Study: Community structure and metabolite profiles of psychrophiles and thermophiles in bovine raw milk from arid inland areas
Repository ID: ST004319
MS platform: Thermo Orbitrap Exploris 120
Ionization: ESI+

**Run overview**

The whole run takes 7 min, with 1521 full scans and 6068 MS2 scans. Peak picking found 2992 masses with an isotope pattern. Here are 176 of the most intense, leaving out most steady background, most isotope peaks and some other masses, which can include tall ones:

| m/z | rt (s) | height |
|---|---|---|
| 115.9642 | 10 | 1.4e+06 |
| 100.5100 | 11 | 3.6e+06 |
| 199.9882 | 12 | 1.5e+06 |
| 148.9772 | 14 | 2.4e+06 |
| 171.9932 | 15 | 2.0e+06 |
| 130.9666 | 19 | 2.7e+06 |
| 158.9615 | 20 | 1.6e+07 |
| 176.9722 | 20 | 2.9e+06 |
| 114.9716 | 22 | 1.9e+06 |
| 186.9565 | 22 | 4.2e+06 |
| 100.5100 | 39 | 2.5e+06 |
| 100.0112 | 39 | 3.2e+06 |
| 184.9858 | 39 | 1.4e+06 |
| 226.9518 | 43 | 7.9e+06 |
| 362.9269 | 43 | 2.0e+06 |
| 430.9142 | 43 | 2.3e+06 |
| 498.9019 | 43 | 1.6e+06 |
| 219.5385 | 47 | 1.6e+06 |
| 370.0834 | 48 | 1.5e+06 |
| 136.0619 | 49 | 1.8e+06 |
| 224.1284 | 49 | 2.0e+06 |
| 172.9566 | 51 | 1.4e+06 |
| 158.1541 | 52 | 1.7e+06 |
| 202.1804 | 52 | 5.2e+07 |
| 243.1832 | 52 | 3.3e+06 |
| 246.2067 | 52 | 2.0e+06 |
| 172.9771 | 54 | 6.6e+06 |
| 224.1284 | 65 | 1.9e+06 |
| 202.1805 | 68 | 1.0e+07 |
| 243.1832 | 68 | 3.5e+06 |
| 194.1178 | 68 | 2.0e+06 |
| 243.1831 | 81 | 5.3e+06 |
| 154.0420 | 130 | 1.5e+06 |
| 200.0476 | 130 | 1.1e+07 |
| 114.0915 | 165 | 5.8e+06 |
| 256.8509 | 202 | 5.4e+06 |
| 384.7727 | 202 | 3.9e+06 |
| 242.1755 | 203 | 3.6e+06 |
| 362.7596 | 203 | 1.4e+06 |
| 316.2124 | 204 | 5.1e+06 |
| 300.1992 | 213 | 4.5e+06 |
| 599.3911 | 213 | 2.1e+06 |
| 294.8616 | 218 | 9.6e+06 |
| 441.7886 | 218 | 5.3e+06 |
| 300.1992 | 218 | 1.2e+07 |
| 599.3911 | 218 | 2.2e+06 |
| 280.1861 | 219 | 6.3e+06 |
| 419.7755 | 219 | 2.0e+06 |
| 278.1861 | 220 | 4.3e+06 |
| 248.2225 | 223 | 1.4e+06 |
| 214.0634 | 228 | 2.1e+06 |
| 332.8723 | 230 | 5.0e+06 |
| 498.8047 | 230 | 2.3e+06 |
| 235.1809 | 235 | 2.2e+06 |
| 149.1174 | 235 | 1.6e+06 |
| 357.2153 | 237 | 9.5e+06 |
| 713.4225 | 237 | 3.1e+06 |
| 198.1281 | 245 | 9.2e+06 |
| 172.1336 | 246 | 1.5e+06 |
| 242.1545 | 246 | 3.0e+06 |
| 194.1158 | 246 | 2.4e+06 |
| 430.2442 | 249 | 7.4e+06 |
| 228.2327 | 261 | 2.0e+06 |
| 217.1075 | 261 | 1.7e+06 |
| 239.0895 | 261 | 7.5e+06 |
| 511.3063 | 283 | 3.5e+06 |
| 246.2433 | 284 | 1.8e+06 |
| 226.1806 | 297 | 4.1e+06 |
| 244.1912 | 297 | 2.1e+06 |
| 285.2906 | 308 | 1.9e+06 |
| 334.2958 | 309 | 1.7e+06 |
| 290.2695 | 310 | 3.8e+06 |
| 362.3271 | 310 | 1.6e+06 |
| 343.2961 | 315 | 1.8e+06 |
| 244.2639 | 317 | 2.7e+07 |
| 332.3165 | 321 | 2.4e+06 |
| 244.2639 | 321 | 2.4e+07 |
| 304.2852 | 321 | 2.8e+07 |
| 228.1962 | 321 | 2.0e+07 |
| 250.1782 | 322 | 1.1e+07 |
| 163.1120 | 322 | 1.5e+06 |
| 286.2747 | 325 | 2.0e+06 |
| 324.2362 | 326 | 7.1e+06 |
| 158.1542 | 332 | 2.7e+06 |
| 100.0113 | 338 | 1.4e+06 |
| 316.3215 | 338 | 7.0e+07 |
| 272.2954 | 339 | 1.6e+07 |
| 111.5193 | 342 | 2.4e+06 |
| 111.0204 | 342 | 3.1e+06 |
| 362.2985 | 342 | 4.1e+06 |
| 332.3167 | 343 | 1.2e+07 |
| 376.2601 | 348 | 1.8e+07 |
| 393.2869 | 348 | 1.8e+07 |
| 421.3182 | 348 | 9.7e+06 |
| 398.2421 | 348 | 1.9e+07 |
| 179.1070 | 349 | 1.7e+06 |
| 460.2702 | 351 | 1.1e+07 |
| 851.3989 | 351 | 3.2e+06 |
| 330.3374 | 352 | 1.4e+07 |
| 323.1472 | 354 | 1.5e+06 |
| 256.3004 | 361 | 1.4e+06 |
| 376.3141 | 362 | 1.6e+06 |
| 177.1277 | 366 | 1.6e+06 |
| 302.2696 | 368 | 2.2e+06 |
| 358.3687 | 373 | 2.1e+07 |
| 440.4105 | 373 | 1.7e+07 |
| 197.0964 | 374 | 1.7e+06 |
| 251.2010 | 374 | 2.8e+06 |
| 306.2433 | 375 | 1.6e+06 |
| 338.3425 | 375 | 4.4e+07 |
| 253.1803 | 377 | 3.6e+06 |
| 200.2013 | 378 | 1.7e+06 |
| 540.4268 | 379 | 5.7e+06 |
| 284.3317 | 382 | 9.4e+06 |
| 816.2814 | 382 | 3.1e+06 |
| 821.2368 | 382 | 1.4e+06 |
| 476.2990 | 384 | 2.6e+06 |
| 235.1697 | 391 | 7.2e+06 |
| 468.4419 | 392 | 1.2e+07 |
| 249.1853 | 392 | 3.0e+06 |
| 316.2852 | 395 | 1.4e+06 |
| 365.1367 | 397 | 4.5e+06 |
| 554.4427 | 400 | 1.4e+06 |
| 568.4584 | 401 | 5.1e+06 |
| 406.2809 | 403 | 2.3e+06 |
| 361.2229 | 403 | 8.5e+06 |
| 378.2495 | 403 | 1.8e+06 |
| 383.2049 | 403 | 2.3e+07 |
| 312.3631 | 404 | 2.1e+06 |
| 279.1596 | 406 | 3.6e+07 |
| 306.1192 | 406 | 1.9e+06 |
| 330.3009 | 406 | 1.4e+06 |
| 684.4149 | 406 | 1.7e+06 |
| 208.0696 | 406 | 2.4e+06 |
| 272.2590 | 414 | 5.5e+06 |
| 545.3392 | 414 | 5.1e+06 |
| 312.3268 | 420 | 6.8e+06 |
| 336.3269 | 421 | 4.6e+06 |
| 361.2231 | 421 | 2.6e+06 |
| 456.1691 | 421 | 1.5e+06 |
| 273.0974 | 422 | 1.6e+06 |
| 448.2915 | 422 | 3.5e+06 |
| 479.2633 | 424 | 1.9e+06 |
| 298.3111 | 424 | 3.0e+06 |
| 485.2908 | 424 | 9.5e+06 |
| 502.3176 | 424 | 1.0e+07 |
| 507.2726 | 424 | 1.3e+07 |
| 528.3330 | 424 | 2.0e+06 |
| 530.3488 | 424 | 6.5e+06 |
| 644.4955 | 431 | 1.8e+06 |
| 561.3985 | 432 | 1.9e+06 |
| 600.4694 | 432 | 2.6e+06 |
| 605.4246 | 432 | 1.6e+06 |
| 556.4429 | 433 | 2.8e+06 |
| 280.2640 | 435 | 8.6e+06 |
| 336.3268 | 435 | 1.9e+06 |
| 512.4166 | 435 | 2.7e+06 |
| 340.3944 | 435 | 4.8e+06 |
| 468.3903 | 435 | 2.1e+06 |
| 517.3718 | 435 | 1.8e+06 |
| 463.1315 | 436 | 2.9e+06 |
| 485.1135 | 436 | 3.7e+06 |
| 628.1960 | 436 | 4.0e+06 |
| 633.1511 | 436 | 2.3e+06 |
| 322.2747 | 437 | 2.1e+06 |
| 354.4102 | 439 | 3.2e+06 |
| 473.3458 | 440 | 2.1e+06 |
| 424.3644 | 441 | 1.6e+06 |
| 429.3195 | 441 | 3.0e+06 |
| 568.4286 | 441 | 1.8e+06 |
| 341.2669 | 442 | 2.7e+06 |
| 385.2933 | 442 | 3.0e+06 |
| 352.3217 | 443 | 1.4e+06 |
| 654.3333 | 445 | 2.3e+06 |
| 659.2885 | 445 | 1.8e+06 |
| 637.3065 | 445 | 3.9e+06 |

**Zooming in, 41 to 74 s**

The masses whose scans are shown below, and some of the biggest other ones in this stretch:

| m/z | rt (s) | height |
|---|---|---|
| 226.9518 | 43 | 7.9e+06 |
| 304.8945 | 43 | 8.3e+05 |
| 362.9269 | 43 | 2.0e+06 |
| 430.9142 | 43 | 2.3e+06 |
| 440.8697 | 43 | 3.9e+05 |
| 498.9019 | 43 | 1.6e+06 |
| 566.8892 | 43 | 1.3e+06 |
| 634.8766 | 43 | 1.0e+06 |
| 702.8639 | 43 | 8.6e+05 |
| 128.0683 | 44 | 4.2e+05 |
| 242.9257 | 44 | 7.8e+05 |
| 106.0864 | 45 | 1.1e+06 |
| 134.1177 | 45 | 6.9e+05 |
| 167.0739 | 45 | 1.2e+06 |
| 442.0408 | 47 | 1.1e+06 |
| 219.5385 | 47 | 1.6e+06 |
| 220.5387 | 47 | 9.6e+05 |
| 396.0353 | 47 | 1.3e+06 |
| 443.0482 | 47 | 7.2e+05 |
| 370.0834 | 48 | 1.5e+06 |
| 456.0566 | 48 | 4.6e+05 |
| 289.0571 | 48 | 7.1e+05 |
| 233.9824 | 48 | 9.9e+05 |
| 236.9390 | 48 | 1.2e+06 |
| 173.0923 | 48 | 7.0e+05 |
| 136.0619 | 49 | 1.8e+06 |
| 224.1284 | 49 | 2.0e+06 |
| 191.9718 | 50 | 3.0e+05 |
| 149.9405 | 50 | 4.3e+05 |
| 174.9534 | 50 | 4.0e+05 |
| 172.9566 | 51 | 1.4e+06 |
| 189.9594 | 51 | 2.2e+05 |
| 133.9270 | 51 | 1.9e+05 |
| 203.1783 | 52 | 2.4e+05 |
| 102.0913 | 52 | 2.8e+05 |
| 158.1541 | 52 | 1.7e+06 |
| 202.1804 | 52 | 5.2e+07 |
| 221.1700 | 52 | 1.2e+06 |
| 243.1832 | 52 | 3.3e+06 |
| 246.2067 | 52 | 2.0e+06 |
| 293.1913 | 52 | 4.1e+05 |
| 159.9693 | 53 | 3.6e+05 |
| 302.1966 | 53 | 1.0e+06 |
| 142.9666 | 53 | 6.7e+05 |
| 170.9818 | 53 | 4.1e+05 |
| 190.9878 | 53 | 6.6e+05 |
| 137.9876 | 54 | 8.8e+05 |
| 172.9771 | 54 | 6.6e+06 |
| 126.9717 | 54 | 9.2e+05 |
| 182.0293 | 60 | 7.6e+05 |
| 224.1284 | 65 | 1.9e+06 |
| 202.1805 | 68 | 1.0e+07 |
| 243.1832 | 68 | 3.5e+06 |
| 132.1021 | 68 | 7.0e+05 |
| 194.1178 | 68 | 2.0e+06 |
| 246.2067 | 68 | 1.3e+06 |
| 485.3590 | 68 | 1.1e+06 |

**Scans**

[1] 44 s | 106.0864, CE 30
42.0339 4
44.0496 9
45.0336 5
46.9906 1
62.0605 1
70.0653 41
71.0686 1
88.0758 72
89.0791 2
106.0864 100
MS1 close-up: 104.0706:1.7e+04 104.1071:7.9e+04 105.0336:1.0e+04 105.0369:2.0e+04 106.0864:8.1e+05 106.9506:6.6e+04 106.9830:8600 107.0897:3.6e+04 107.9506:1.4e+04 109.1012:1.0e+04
C4H11NO2, seen as [M+H]+. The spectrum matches Diethanolamine, OCCNCCO (MSI level 2). (Organonitrogen compounds).
Fragment ions:
- 42.0339 C2H4N+
- 44.0496 C2H6N+ (C2H6O2 lost)
- 45.0336 C2H5O+ (C2H7NO lost)
- 62.0605 C2H8NO+ (C2H4O lost)
- 70.0653 C4H8N+ (2 H2O lost)
- 88.0758 C4H10NO+ (H2O lost)
- 106.0864 C4H12NO2+ (precursor)

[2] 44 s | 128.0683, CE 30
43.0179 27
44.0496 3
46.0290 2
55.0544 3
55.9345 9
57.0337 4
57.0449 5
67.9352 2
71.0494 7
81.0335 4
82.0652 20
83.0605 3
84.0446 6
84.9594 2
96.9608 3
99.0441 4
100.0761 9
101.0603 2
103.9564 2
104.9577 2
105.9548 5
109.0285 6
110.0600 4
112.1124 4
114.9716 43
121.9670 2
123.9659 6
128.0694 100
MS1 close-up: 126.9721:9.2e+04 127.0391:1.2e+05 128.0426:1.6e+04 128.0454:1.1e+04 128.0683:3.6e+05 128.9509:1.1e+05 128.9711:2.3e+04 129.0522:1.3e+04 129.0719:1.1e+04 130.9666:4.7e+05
Comes out with scan 1, and the two masses fit one molecule, C4H11NO2, as [M+H]+ there and [M+Na]+ here. So this ion is probably C4H11NNaO2+.

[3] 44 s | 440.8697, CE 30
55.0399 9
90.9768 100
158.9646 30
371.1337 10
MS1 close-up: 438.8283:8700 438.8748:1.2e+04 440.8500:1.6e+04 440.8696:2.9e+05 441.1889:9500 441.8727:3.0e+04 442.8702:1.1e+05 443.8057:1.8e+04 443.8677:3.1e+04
Likely inorganic or metal-containing ion. (p = 0.65)

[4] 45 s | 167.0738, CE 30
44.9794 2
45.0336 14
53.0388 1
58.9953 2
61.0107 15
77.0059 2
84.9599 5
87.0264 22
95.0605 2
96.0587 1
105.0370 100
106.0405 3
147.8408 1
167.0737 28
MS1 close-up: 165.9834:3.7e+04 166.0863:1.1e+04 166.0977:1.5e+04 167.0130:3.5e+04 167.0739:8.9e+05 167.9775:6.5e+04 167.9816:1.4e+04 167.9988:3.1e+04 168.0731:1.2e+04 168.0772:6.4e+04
Tentatively 2-[2-(2-hydroxyethylsulfanyl)ethoxy]ethanol, OCCOCCSCCO (C6H14O3S, [M+H]+). (p = 0.70).
Structure candidates for C6H14O3S [M+H]+, most likely first:
- 70% 2-[2-(2-hydroxyethylsulfanyl)ethoxy]ethanol, OCCOCCSCCO
- 30% none of these
Fragment ions:
- 45.0336 C2H5O+ (C4H10O2S lost)
- 61.0107 C2H5S+ (C4H10O3 lost)
- 87.0264 C4H7S+
- 105.0370 C4H9OS+ (C2H6O2 lost)
- 167.0737 C6H15O3S+ (precursor)

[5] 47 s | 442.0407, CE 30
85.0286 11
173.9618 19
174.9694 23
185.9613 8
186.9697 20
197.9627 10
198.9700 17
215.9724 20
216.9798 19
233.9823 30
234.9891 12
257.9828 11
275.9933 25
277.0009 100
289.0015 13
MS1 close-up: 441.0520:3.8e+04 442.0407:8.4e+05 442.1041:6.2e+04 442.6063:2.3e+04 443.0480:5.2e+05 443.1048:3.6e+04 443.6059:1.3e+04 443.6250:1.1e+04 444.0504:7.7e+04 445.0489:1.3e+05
Low-mass fragments fit 85.0286 C4H5O2+. Formula: undetermined. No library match.

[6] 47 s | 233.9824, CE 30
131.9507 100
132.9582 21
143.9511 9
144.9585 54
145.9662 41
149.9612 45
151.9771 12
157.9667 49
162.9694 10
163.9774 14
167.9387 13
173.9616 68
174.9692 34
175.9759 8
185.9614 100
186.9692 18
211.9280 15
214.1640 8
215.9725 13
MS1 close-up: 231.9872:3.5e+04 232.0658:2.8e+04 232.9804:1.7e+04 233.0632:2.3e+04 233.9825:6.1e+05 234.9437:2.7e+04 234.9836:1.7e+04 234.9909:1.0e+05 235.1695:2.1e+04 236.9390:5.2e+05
Likely inorganic or metal-containing ion. (p = 0.80)

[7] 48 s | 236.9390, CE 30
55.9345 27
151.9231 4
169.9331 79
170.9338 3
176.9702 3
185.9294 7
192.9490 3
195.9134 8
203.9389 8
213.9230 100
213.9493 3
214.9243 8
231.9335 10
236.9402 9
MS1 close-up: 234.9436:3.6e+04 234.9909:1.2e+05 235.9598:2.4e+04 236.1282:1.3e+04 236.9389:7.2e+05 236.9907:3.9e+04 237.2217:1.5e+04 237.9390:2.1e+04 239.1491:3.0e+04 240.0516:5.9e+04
Probably not a sample metabolite as such: iron adduct ion, FeC4H7NO5S+. (p = 0.65)

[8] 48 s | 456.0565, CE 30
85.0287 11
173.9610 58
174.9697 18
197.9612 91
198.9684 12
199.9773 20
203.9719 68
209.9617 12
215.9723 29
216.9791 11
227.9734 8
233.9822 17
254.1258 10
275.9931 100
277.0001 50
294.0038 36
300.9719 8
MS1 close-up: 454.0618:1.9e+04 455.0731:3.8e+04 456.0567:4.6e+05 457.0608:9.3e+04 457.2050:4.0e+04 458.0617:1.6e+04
Likely inorganic or metal-containing ion. (p = 0.80)

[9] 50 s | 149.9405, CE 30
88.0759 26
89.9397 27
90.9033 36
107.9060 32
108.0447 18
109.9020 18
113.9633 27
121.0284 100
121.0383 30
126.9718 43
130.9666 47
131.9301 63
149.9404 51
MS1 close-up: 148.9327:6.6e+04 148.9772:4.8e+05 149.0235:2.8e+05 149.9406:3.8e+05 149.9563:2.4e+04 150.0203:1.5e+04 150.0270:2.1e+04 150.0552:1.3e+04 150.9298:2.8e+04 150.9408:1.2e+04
Precursor loses H2O to 131.9301, HCl to 113.9633. Formula: undetermined. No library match.

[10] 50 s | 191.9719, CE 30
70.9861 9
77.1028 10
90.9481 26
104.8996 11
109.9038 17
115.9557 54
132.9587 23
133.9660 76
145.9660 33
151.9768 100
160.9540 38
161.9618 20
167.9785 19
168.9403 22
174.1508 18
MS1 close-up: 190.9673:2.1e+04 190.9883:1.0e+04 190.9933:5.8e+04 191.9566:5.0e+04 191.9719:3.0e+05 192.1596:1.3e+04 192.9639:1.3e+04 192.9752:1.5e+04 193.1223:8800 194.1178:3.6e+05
Likely inorganic or metal-containing ion. A better scan would help confirm this. (p = 0.78)

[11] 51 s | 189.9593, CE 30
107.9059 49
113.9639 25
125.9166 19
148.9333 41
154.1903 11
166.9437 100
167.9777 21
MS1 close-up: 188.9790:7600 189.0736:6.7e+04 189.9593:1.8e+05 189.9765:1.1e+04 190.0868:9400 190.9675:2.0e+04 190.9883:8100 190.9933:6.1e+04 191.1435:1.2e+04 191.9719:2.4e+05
Likely inorganic or metal-containing ion. (p = 0.80)

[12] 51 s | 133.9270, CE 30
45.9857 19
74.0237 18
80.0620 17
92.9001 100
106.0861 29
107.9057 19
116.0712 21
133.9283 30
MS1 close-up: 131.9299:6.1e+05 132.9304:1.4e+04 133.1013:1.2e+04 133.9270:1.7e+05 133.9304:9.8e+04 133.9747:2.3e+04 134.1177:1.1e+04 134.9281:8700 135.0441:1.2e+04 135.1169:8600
Formula: undetermined. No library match.

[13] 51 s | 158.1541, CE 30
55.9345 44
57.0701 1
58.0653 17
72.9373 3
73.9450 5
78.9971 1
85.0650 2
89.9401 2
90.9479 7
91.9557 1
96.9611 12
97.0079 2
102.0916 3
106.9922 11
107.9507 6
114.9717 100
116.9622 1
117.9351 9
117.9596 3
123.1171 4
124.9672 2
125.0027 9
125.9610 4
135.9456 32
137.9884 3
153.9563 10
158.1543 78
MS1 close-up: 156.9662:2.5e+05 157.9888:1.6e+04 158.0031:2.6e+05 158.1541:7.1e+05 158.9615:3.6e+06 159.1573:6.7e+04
Likely formula C9H19NO ([M+H]+, ion C9H20NO+). Much of the strong signal is not assigned to this ion.

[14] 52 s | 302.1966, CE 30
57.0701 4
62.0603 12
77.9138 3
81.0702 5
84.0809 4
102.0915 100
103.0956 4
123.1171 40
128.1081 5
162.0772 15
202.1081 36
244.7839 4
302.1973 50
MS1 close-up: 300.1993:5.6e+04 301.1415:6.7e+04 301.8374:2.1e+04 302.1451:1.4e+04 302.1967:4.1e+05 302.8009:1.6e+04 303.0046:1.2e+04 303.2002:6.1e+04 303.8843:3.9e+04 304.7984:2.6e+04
[M+H]+ of C15H27NO5; a weak lead is CC1(C)CC(OC(=O)CCC(=O)O)CC(C)(C)N1CCO or something close to it. (p = 0.51).
Fragment ions:
- 62.0603 C2H8NO+
- 81.0702 C6H9+
- 102.0915 C5H12NO+
- 123.1171 C9H15+ (C6H13NO5 lost)
- 128.1081 C7H14NO+ (C8H14O4 lost)
- 162.0772 C6H12NO4+ (C9H16O lost)
- 202.1081 C9H16NO4+ (C6H12O lost)
- 302.1973 C15H28NO5+ (precursor)

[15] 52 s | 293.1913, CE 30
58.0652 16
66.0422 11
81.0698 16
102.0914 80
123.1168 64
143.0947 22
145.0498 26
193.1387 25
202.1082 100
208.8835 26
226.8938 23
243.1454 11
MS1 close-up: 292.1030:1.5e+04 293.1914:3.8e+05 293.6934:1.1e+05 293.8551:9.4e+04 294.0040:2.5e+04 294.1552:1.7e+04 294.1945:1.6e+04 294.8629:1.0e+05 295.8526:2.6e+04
Likely multiply charged ion. This ion alone may not settle the call. (p = 0.90)

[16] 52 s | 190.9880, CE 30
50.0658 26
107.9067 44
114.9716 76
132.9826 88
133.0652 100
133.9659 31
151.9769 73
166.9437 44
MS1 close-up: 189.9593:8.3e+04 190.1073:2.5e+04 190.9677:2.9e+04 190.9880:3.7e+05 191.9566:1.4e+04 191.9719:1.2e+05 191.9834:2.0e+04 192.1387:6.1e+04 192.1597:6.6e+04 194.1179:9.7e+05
Likely inorganic or metal-containing ion. (p = 0.80)

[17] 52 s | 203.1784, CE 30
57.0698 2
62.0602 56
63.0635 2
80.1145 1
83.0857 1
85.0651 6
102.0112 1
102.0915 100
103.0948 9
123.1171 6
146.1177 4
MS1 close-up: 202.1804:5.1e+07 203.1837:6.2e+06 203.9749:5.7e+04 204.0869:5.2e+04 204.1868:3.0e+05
The ion at 102.0915 would be the monomer if this is a proton-bound dimer. Low-mass fragments fit 123.1171 C9H15+. Formula: undetermined. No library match. The spectrum may be mixed.

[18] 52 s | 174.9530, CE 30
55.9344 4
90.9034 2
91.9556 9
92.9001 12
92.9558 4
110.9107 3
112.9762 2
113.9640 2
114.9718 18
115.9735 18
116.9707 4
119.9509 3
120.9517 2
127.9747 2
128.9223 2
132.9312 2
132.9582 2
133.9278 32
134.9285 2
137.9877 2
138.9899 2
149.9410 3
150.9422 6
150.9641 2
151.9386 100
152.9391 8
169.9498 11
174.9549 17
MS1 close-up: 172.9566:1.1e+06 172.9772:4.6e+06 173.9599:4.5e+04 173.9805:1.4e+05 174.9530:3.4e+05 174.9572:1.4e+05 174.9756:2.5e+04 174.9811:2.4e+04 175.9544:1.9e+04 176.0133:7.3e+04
Likely inorganic or metal-containing ion. (p = 0.80)

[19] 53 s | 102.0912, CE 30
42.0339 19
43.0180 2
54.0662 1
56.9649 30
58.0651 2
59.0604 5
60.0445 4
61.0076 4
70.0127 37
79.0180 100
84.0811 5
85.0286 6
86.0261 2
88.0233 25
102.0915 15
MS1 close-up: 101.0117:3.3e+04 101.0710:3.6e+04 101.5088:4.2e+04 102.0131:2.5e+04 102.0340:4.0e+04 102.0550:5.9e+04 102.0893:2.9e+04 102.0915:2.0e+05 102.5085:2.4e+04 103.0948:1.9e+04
Appears at about the same time as scan 14, whose fragments include this mass, so it may be a piece formed before the scan. Without that clue: Best ion formula, uncertain: C5H12NO+. A better scan would help confirm this. Much of the strong signal is not assigned to this ion. The spectrum may be mixed.

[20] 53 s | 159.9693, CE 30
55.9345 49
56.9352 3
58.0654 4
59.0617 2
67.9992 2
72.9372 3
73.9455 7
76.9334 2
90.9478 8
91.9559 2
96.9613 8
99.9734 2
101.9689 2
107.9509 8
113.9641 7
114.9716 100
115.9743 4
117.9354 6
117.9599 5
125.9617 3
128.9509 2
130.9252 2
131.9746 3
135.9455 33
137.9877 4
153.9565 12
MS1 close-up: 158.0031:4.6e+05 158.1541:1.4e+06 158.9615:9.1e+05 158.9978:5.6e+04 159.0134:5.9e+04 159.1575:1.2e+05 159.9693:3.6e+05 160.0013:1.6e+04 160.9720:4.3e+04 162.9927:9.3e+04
Likely inorganic or metal-containing ion. (p = 0.80)

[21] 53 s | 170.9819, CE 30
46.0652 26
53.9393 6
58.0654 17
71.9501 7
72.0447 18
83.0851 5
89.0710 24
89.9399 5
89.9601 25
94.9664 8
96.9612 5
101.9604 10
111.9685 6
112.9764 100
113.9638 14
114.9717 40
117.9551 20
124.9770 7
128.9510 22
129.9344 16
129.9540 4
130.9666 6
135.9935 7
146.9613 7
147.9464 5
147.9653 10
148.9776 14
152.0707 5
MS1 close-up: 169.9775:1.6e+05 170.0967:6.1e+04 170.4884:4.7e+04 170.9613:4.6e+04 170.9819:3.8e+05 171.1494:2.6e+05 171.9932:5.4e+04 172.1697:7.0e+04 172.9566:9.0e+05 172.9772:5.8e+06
Likely inorganic or metal-containing ion. (p = 0.80)

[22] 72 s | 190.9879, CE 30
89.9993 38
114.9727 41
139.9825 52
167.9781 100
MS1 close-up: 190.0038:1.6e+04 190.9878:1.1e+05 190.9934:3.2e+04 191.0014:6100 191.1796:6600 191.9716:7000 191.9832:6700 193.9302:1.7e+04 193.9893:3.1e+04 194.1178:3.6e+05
Likely inorganic or metal-containing ion. (p = 0.65)

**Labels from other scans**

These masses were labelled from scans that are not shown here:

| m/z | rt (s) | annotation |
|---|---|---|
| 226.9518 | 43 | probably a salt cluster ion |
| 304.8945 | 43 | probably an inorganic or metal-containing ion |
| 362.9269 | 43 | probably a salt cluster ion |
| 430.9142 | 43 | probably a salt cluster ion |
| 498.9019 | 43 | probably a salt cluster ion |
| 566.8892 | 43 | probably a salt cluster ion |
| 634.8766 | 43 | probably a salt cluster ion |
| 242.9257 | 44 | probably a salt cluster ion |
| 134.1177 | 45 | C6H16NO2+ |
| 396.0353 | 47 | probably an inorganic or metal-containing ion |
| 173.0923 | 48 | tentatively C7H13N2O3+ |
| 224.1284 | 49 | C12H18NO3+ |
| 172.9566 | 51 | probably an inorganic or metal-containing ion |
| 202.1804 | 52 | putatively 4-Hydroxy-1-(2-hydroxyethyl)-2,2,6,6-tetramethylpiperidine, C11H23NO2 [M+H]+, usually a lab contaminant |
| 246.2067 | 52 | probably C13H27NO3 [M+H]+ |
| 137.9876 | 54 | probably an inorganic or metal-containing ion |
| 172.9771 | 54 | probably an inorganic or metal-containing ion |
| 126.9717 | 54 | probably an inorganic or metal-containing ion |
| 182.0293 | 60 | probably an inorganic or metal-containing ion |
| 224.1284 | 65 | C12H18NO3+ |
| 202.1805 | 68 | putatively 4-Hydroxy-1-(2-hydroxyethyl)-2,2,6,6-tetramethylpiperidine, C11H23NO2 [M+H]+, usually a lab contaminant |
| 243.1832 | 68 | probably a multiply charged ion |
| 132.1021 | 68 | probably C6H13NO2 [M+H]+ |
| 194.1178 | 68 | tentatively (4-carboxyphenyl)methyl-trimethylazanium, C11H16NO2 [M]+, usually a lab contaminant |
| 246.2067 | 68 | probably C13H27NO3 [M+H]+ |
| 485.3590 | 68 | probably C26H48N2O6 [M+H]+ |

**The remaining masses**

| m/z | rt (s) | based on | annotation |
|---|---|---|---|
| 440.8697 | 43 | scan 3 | probably an inorganic or metal-containing ion |
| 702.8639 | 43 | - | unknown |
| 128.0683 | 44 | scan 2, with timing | probably [M+Na]+ of the molecule that gives 106.0864 (putatively Diethanolamine), usually a lab contaminant |
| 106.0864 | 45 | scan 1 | putatively Diethanolamine, C4H11NO2 [M+H]+, usually a lab contaminant |
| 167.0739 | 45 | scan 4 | tentatively 2-[2-(2-hydroxyethylsulfanyl)ethoxy]ethanol, C6H14O3S [M+H]+, usually a lab contaminant |
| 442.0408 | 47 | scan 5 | unknown |
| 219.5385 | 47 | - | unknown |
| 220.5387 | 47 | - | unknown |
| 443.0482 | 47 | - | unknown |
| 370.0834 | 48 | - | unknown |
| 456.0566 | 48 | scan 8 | probably an inorganic or metal-containing ion |
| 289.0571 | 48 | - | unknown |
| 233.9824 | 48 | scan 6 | probably an inorganic or metal-containing ion |
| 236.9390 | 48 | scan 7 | probably an iron adduct ion |
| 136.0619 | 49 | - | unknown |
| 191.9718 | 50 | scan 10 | probably an inorganic or metal-containing ion |
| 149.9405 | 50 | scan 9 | unknown |
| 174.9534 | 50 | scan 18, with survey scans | probably an isotope peak of 172.9566 |
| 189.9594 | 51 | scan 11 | probably an inorganic or metal-containing ion |
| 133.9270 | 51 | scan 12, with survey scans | probably an isotope peak of 131.9299 |
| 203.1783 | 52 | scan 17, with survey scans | probably an isotope peak of 202.1804 |
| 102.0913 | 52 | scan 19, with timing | C5H12NO+, probably an in-source fragment of the molecule that gives 302.1966 (tentatively CC1(C)CC(OC(=O)CCC(=O)O)CC(C)(C)N1CCO or an isomer), usually a lab contaminant |
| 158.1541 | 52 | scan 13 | probably C9H19NO [M+H]+ (the spectrum may be mixed) |
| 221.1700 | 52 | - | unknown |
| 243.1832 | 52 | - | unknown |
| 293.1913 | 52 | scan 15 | probably a multiply charged ion |
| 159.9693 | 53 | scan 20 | probably an inorganic or metal-containing ion |
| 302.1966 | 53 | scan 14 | tentatively CC1(C)CC(OC(=O)CCC(=O)O)CC(C)(C)N1CCO or an isomer, C15H27NO5 [M+H]+, usually a lab contaminant |
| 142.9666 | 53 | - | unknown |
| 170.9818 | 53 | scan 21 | probably an inorganic or metal-containing ion |
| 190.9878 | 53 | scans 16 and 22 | probably an inorganic or metal-containing ion |

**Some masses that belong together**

- At 45 s, 2 masses probably come from one molecule, putatively Diethanolamine (C4H11NO2), usually a lab contaminant: 106.0864 [M+H]+ and 128.0683 [M+Na]+.
- At 53 s, 2 masses probably come from one molecule, tentatively CC1(C)CC(OC(=O)CCC(=O)O)CC(C)(C)N1CCO or an isomer (C15H27NO5), usually a lab contaminant: 302.1966 [M+H]+ and 102.0913 fragment.